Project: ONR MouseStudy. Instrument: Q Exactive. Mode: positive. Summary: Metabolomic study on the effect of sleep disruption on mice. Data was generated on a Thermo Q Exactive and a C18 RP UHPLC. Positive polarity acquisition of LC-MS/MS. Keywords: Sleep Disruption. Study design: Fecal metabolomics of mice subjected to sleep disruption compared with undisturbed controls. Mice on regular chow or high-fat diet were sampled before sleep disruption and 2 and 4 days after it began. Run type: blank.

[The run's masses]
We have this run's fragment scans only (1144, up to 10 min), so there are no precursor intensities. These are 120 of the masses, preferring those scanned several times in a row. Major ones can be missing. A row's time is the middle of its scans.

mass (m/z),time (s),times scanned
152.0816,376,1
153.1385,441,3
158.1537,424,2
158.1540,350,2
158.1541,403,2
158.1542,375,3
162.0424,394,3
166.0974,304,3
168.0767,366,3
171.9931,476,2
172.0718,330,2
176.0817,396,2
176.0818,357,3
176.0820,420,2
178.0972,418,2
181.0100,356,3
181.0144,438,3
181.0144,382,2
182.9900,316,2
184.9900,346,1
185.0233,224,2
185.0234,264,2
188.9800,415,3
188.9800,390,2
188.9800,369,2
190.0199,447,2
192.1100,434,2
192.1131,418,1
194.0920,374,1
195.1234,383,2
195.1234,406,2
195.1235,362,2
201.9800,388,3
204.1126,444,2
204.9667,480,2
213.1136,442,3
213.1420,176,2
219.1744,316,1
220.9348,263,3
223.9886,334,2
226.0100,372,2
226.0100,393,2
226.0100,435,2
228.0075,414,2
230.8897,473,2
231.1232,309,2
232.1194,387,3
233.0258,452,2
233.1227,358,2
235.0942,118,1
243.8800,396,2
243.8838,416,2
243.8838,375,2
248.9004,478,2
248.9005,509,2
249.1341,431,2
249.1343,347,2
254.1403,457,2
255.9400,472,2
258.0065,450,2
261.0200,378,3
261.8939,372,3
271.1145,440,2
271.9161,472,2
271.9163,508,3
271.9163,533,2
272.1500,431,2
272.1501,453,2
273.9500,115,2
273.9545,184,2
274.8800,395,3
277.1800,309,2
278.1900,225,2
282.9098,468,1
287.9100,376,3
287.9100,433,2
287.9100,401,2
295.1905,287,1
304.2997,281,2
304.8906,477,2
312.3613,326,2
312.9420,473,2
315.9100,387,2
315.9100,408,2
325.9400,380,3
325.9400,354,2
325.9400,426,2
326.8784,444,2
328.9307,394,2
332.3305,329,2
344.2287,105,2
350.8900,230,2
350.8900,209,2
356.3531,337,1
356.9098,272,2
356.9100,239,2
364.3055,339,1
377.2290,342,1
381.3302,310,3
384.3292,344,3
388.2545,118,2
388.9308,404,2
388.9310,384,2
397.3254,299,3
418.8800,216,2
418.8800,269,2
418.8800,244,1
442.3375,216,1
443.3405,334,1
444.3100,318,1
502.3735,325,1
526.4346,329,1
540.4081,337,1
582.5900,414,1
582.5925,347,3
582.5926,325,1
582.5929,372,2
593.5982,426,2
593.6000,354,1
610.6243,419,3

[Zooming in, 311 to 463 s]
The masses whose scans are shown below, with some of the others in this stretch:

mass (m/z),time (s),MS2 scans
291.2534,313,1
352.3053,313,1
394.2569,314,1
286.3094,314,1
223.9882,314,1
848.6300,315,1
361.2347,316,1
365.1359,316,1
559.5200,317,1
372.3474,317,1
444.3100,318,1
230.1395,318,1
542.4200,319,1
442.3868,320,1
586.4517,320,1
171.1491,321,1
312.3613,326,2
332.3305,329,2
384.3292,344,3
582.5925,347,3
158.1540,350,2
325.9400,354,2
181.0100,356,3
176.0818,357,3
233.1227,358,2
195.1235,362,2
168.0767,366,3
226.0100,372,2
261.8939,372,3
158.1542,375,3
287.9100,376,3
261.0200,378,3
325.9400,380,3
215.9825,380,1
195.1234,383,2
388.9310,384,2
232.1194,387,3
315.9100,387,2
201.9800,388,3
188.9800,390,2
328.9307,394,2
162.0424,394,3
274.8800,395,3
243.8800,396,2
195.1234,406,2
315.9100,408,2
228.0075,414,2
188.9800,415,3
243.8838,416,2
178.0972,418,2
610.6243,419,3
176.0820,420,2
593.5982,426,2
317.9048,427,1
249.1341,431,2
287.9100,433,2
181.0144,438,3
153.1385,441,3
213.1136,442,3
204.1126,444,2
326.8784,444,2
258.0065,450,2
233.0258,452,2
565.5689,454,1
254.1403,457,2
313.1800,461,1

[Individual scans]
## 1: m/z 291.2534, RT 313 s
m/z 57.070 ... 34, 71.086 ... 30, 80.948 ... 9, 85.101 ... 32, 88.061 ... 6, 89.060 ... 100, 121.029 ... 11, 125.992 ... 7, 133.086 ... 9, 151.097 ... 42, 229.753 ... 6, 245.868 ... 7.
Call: Likely 2-[2-(2-decoxyethoxy)ethoxy]ethanol, CCCCCCCCCCOCCOCCOCCO or a close isomer (C16H34O4, [M+H]+).
Annotated peaks: 57.070: C4H9+; 71.086: C5H11+; 85.101: C6H13+; 151.097: C6H15O4+

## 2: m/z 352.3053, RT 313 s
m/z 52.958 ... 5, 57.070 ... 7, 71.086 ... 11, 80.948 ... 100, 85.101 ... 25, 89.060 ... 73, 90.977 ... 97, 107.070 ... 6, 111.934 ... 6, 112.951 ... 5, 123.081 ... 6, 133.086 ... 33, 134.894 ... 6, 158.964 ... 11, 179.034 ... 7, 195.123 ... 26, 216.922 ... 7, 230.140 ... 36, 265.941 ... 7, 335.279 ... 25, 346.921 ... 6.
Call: Best ion formula, uncertain: C18H42NO5+. A better scan would help confirm this. Some main peaks are unassigned, so the spectrum may be mixed.

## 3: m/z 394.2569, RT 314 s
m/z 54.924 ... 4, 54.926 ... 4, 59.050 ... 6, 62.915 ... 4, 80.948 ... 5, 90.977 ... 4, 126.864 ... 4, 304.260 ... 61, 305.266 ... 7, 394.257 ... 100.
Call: Low-mass fragments fit 59.050 C3H7O+. Tentative formulas, best first: C22H36NO5+ 0.09. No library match.

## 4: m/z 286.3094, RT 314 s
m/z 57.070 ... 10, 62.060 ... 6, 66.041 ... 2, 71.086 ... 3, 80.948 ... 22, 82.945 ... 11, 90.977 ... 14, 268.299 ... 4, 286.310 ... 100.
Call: Best ion formula, uncertain: C18H40NO+. The call may need more than this one scan.

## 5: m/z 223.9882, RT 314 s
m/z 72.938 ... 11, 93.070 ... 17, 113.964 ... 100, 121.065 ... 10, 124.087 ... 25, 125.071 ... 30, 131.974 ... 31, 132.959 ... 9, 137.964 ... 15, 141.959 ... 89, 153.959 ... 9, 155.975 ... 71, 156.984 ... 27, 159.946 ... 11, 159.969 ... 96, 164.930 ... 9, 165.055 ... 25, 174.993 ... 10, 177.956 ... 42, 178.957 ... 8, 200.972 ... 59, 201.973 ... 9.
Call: Reads as inorganic or metal-containing ion.

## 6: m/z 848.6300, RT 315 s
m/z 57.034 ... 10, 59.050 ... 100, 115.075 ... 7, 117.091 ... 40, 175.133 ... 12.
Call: Likely CC(O)COC(C)COC(C)COC(C)COC(C)COC(C)COC(C)COC(C)COC(C)COC(C)COC(C)COC(C)COC(C)COC(C)CO (C42H86O15, [M+NH4]+).
Ranked candidates for C42H86O15 [M+NH4]+: CC(O)COC(C)COC(C)COC(C)COC(C)COC(C)COC(C)COC(C)COC(C)COC(C)COC(C)COC(C)COC(C)COC(C)CO 0.80; something else 0.20
Annotated peaks: 57.034: C3H5O+; 59.050: C3H7O+; 115.075: C6H11O2+; 117.091: C6H13O2+; 175.133: C9H19O3+

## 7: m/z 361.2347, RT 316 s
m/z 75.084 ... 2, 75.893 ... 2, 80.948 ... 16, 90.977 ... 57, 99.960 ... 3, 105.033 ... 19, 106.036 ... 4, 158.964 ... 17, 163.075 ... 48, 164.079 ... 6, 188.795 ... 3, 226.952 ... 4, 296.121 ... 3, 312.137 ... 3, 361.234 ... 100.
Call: Best ion formula, uncertain: C20H34NaO4+. A better scan would help confirm this.

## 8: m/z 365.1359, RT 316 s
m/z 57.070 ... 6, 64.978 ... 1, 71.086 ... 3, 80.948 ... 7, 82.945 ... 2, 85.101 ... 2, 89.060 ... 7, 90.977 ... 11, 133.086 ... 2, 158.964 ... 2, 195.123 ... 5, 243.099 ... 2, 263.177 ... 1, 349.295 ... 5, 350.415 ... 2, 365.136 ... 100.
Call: Composition C20H22NaO5+; not identified further. Another ion of the same compound would help confirm this.

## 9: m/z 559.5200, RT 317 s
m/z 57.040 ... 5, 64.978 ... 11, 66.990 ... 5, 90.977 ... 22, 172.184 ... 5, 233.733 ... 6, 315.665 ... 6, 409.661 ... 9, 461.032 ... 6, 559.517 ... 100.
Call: Composition C34H68N2NaO2+; not identified further. Another ion of the same compound would help confirm this.

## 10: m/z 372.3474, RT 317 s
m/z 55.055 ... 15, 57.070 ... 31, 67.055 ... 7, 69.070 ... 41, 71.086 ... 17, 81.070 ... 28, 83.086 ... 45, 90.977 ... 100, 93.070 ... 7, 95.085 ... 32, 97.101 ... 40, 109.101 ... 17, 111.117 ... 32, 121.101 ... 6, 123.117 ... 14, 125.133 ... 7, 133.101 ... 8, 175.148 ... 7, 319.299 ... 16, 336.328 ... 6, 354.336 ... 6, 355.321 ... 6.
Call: Composition C22H46NO3+; not identified further.
Annotated peaks: 55.055: C4H7+; 57.070: C4H9+; 67.055: C5H7+; 69.070: C5H9+; 71.086: C5H11+; 81.070: C6H9+; 83.086: C6H11+; 93.070: C7H9+; 95.085: C7H11+; 97.101: C7H13+; 109.101: C8H13+; 111.117: C8H15+; 121.101: C9H13+; 123.117: C9H15+; 125.133: C9H17+; 133.101: C10H13+; 175.148: C13H19+; 319.299: C22H39O+ (2 H2O + NH3 lost); 336.328: C22H42NO+ (2 H2O lost); 354.336: C22H44NO2+ (H2O lost); 355.321: C22H43O3+ (NH3 lost)

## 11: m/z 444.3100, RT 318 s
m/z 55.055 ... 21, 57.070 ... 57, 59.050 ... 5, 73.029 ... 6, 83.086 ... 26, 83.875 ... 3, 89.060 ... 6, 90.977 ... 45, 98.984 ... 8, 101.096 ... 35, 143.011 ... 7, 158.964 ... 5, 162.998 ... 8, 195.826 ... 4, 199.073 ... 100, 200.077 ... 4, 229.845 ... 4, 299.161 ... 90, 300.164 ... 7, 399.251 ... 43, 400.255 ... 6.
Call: C20H47NO7P+; most likely C20H43O7P as [M+NH4]+. No structure assigned.
Annotated peaks: 55.055: C4H7+; 57.070: C4H9+; 59.050: C3H7O+; 73.029: C3H5O2+; 83.086: C6H11+; 89.060: C4H9O2+; 98.984: H4O4P+; 101.096: C6H13O+; 143.011: C2H8O5P+; 199.073: C6H16O5P+; 299.161: C12H28O6P+; 399.251: C18H40O7P+ (C2H7N lost)

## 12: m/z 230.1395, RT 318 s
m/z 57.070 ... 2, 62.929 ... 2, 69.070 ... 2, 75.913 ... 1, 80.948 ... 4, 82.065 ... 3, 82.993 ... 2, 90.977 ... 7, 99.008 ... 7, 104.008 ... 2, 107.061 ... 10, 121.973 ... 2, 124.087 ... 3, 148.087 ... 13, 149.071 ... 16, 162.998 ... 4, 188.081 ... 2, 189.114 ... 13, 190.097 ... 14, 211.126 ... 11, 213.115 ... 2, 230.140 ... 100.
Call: Best ion formula, uncertain: C12H16N5+.

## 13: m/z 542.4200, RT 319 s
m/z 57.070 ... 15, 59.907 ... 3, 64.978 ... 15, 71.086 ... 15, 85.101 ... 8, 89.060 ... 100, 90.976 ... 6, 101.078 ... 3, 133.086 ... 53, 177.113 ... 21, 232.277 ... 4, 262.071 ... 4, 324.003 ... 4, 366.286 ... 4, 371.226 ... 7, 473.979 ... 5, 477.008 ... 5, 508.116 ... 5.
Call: Low-mass fragments fit 89.060 C4H9O2+, 85.101 C6H13+, 71.086 C5H11+, 57.070 C4H9+. No formula scored well. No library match.

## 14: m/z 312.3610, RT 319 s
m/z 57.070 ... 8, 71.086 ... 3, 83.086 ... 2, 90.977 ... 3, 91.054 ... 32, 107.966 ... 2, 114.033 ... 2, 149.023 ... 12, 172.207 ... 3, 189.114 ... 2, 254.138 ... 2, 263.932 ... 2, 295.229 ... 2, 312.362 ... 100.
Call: Best ion formula, uncertain: C21H46N+. A better scan would help confirm this.

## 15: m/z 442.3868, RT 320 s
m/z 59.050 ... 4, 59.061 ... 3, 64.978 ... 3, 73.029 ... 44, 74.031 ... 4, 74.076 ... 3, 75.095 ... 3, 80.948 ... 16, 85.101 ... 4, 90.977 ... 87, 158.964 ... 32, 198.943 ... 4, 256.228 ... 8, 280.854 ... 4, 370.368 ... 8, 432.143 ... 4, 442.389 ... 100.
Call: Low-mass fragments fit 73.029 C3H5O2+, 59.050 C3H7O+. No formula scored well. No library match.

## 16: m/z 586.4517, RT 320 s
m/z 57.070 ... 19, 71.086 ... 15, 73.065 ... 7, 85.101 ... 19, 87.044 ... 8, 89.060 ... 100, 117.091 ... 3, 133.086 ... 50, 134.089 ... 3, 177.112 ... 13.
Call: [M+NH4]+ of C29H60O10; a weak lead is CCCCCCCCCCCOCCOCCOCCOCCOCCOCCOCCOCCOCCO or something close to it. Likely class: Organooxygen compounds.
Annotated peaks: 57.070: C4H9+; 71.086: C5H11+; 73.065: C4H9O+; 85.101: C6H13+; 87.044: C4H7O2+; 89.060: C4H9O2+; 133.086: C6H13O3+; 177.112: C8H17O4+

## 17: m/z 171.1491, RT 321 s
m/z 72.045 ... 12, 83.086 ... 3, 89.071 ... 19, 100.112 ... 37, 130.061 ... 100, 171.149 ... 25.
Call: C9H19N2O+; most likely C9H18N2O as [M+H]+. No structure assigned. Some main peaks are unassigned, so the spectrum may be mixed.

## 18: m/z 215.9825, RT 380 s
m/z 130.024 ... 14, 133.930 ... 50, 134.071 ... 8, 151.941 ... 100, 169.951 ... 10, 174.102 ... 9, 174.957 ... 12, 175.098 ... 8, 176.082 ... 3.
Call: Reads as inorganic or metal-containing ion.

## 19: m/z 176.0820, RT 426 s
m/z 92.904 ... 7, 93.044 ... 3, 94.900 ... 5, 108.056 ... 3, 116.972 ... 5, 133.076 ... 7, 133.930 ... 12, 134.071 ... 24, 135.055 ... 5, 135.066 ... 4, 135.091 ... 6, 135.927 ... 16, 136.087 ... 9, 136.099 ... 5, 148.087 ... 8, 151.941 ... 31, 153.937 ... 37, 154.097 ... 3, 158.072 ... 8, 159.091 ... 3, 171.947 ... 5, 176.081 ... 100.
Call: Best ion formula, uncertain: C9H10N3O+.

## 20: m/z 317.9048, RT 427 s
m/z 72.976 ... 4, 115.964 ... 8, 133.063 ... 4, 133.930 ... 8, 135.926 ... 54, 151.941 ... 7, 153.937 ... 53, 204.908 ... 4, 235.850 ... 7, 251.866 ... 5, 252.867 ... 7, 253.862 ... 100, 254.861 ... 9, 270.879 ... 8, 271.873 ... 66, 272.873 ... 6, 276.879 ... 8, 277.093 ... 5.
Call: Reads as inorganic or metal-containing ion.

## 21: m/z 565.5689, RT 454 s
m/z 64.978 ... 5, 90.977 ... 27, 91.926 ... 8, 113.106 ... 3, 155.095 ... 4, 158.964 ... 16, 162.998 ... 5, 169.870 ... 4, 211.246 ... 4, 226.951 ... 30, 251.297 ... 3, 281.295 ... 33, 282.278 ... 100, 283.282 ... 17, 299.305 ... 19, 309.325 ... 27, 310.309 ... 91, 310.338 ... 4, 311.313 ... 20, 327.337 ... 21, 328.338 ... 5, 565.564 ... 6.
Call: Likely N-[2-(hexadecanoylamino)ethyl]octadecanamide, CCCCCCCCCCCCCCCCCC(=O)NCCNC(=O)CCCCCCCCCCCCCCC or a close isomer (C36H72N2O2, [M+H]+).
Annotated peaks: 281.295: C18H37N2+; 282.278: C18H36NO+; 299.305: C18H39N2O+; 309.325: C20H41N2+; 310.309: C20H40NO+; 327.337: C20H43N2O+; 565.564: C36H73N2O2+ precursor

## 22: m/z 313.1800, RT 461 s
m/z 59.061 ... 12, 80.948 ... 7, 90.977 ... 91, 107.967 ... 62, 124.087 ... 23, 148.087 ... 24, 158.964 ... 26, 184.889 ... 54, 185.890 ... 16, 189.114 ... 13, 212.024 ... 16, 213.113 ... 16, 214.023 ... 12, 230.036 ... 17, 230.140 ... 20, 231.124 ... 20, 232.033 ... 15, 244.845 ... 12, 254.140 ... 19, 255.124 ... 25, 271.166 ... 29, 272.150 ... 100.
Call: Low-mass fragments fit 148.087 C8H10N3+, 59.061 C2H7N2+. No formula scored well. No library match.

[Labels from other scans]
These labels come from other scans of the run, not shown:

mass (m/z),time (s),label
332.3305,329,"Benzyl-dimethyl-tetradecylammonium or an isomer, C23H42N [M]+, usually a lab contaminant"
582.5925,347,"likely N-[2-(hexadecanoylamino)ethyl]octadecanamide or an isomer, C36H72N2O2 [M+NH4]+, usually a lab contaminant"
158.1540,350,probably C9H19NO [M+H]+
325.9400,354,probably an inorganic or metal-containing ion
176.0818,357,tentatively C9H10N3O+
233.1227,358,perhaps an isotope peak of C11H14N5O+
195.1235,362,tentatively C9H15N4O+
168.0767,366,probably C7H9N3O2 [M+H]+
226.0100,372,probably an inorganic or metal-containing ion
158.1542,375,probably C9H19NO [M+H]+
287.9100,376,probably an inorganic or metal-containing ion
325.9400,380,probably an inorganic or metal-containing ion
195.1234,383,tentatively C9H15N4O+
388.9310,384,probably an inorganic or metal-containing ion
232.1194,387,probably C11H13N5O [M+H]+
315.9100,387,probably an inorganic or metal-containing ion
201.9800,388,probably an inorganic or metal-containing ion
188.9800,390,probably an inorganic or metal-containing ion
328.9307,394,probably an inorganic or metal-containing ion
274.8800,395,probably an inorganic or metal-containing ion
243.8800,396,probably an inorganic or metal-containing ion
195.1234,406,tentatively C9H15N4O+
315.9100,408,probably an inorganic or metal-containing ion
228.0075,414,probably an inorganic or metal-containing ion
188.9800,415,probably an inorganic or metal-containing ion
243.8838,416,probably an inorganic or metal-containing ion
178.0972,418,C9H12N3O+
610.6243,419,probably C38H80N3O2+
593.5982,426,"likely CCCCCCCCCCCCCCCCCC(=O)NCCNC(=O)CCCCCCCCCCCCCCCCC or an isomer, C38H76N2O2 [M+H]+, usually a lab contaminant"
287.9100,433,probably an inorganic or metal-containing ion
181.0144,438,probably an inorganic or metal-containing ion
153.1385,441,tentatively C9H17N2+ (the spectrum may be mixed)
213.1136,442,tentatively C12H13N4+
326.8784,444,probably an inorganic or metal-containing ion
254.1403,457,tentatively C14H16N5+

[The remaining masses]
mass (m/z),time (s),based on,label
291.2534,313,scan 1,"likely 2-[2-(2-decoxyethoxy)ethoxy]ethanol or an isomer, C16H34O4 [M+H]+, usually a lab contaminant"
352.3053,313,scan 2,tentatively C18H42NO5+ (the spectrum may be mixed)
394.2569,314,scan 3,no label
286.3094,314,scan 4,tentatively C18H40NO+
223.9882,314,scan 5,probably an inorganic or metal-containing ion
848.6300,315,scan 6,"likely CC(O)COC(C)COC(C)COC(C)COC(C)COC(C)COC(C)COC(C)COC(C)COC(C)COC(C)COC(C)COC(C)COC(C)CO, C42H86O15 [M+NH4]+, usually a lab contaminant"
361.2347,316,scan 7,tentatively C20H34NaO4+
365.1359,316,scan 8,probably C20H22NaO5+
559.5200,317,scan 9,probably C34H68N2NaO2+
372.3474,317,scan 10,C22H46NO3+
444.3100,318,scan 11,probably C20H43O7P [M+NH4]+
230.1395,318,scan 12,tentatively C12H16N5+
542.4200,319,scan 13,no label
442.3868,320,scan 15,no label
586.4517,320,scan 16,"tentatively CCCCCCCCCCCOCCOCCOCCOCCOCCOCCOCCOCCOCCO or an isomer, C29H60O10 [M+NH4]+, usually a lab contaminant"
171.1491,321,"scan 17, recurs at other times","probably C9H18N2O [M+H]+ (the spectrum may be mixed) (perhaps background, or a peak's tail)"
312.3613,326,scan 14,tentatively C21H46N+
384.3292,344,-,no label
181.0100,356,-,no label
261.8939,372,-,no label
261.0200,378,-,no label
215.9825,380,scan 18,probably an inorganic or metal-containing ion
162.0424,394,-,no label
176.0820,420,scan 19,tentatively C9H10N3O+
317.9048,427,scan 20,probably an inorganic or metal-containing ion
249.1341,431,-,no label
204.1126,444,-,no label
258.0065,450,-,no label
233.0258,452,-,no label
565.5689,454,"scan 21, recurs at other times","likely N-[2-(hexadecanoylamino)ethyl]octadecanamide or an isomer, C36H72N2O2 [M+H]+, usually a lab contaminant (perhaps background, or a peak's tail)"
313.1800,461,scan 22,no label